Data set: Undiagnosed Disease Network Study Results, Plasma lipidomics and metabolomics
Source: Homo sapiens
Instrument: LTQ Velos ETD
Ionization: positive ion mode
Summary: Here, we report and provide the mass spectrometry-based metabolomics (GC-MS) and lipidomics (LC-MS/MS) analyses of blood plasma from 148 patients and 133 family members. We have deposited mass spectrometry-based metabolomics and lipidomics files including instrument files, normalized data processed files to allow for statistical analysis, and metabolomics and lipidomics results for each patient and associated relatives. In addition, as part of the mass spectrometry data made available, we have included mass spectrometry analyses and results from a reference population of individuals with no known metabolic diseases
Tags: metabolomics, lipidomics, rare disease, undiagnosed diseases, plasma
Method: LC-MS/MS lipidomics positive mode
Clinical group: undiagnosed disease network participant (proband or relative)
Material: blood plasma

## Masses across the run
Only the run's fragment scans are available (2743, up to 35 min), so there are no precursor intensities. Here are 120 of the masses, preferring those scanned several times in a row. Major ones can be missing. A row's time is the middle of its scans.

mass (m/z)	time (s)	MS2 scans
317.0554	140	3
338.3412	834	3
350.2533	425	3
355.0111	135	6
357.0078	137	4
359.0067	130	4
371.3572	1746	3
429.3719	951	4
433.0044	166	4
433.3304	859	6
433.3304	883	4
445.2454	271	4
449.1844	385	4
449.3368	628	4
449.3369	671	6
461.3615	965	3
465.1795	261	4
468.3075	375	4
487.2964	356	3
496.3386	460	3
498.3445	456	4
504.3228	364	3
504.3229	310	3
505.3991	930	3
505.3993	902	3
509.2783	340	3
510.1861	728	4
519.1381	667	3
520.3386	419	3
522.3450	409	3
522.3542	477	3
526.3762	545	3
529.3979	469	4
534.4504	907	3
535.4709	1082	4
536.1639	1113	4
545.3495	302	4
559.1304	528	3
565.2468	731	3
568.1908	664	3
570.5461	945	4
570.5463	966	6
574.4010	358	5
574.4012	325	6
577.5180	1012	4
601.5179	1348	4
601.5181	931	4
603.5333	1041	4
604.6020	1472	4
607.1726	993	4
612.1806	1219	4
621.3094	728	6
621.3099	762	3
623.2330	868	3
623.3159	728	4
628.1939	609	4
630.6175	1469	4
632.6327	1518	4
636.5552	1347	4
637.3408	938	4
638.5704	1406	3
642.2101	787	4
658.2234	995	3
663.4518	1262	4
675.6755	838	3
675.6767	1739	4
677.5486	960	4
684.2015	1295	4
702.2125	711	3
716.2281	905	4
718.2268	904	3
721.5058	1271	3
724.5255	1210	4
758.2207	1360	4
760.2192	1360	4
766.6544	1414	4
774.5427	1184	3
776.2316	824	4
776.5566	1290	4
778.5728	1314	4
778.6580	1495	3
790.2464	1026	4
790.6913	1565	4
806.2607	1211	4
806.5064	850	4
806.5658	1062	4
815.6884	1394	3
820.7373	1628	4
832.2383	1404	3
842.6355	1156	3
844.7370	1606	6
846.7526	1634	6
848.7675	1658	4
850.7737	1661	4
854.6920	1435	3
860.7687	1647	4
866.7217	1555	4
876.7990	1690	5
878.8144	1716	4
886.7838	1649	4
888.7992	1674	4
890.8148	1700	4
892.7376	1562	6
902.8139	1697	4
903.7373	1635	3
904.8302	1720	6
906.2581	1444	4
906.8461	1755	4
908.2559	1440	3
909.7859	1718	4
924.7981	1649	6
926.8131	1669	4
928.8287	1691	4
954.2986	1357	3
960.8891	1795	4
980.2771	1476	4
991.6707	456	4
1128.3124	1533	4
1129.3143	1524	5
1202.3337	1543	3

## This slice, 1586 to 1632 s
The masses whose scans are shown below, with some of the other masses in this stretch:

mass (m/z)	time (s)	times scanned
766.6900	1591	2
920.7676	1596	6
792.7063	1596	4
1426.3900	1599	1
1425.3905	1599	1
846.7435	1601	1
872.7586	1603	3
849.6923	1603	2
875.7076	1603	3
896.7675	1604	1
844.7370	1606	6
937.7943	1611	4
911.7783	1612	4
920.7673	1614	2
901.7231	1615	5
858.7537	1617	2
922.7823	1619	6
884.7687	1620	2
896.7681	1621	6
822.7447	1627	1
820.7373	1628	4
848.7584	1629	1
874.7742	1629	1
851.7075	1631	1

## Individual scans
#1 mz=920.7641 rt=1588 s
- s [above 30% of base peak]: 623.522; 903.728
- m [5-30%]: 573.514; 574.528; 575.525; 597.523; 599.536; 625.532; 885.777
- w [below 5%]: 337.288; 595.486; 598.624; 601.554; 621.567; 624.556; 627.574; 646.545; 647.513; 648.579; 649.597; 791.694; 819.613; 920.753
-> Tentative composition C59H102NO6+. This scan alone may not settle the call.

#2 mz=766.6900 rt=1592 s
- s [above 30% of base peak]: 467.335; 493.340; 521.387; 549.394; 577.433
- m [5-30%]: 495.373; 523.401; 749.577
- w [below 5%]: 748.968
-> Tentative composition C47H92NO6+. This scan alone may not settle the call. Some main peaks are unassigned, so the spectrum may be mixed.

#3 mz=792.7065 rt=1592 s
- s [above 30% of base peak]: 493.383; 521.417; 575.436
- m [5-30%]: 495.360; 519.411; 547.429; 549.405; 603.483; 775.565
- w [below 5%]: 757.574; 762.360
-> Tentative composition C49H94NO6+. Some main peaks are unassigned, so the spectrum may be mixed.

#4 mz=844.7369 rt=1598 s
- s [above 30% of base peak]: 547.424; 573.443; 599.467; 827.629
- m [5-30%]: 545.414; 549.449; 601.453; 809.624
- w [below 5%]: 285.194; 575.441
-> Tentative composition C53H98NO6+. Some main peaks are unassigned, so the spectrum may be mixed.

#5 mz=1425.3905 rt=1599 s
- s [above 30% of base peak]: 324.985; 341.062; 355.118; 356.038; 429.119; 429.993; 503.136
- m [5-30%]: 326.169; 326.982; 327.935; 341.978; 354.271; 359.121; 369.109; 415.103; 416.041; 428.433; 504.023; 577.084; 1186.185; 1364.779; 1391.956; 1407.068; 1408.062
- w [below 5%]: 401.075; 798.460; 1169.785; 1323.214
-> Likely siloxane background ion. This scan alone may not settle the call.

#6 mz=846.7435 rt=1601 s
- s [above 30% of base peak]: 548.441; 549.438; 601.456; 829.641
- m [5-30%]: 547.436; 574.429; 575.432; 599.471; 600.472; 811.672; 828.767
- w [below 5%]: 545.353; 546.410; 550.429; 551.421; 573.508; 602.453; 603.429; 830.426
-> Tentative composition C53H98NO6+. What was isolated is the M+2 isotope of that ion.

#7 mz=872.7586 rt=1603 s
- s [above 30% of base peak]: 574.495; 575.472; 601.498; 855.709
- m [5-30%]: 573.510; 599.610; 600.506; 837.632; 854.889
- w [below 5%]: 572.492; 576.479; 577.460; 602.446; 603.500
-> Composition C55H100NO6+; not identified further. What was isolated is the M+2 isotope of that ion.

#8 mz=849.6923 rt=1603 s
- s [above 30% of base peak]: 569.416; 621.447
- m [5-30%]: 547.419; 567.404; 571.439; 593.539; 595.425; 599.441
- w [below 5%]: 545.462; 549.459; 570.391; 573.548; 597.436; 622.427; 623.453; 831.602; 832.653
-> Tentative composition C53H94NaO6+.
Annotated peaks:
m/z 569.416 C34H58NaO5+
m/z 621.447 C38H62NaO5+

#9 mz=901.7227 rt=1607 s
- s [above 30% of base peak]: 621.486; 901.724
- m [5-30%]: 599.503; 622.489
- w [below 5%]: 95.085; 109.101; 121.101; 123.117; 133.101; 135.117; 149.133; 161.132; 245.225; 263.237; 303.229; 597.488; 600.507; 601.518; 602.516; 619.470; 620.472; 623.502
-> Tentative composition C57H98NaO6+.
Annotated peaks:
m/z 95.085 C7H11+
m/z 109.101 C8H13+
m/z 263.237 C18H31O+
m/z 303.229 C18H32NaO2+
m/z 901.724 C57H98NaO6+ precursor

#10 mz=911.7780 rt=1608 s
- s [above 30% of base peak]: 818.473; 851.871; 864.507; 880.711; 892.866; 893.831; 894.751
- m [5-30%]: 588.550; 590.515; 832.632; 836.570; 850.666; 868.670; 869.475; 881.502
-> Tentative composition C57H103N2O6+. This ion alone may not settle the call.

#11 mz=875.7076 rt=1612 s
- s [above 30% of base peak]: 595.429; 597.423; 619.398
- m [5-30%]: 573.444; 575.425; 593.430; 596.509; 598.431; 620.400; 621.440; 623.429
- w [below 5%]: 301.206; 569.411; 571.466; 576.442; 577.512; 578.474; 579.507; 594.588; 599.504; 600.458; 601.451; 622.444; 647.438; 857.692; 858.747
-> Composition C55H96NaO6+; not identified further. This scan alone may not settle the call. Some main peaks are unassigned, so the spectrum may be mixed.

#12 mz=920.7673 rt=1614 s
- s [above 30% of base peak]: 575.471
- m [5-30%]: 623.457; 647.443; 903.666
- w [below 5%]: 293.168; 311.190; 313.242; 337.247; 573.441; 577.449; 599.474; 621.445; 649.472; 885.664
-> Tentative composition C59H102NO6+.
Annotated peaks:
m/z 575.471 C39H61NO2+•

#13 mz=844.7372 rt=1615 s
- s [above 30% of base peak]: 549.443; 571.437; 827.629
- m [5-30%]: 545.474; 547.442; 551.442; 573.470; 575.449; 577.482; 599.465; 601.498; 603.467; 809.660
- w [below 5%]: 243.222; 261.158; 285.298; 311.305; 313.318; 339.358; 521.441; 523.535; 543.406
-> Tentative composition C53H98NO6+. Some main peaks are unassigned, so the spectrum may be mixed.

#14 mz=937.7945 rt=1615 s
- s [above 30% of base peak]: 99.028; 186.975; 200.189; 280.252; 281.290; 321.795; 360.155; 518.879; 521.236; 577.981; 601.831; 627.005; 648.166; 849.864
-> Tentative composition C59H105N2O6+. This ion alone may not settle the call.

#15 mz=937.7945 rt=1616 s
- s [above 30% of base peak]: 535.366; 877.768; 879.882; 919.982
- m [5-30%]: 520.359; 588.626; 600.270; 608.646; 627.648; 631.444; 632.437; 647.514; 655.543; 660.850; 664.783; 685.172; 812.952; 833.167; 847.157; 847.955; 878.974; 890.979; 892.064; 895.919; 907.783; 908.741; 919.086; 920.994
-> Tentative composition C59H105N2O6+. This ion alone may not settle the call.

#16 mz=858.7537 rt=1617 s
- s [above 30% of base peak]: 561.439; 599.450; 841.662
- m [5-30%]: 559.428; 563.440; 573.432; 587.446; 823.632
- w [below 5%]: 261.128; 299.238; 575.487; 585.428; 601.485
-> Composition C54H100NO6+; not identified further. This scan alone may not settle the call. Some main peaks are unassigned, so the spectrum may be mixed.

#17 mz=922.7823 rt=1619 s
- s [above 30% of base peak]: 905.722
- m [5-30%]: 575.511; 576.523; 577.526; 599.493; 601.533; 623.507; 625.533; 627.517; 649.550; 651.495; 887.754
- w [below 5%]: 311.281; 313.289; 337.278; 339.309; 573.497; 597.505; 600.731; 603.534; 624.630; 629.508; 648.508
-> Composition C59H104NO6+; not identified further.

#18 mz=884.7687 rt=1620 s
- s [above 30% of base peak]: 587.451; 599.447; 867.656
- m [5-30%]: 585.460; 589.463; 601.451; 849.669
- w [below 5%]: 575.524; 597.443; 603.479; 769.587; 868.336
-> Tentative composition C56H102NO6+. This scan alone may not settle the call. Some main peaks are unassigned, so the spectrum may be mixed.

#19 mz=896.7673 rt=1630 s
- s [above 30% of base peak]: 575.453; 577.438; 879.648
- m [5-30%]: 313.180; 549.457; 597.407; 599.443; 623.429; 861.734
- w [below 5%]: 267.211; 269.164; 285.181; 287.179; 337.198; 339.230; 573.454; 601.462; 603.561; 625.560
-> Tentative composition C57H102NO6+.

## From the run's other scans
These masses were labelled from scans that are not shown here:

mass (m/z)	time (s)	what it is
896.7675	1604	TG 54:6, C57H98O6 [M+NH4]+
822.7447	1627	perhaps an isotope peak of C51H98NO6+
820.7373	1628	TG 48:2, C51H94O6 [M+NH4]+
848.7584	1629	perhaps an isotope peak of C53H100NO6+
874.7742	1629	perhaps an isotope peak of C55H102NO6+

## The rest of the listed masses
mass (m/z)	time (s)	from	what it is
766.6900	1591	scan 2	tentatively C47H92NO6+ (the spectrum may be mixed)
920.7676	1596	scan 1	tentatively C59H102NO6+
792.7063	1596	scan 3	tentatively C49H94NO6+ (the spectrum may be mixed)
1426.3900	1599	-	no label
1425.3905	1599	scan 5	probably a siloxane background ion
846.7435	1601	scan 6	perhaps an isotope peak of C53H98NO6+
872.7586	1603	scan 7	perhaps an isotope peak of C55H100NO6+
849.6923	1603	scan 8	tentatively C53H94NaO6+
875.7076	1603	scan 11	probably C55H96NaO6+ (the spectrum may be mixed)
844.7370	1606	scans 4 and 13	tentatively C53H98NO6+ (the spectrum may be mixed)
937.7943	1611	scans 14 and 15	tentatively C59H105N2O6+
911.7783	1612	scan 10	tentatively C57H103N2O6+
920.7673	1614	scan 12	tentatively C59H102NO6+
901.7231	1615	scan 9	tentatively C57H98NaO6+
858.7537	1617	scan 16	probably C54H100NO6+ (the spectrum may be mixed)
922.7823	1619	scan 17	probably C59H104NO6+
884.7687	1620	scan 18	tentatively C56H102NO6+ (the spectrum may be mixed)
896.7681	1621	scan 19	tentatively C57H102NO6+
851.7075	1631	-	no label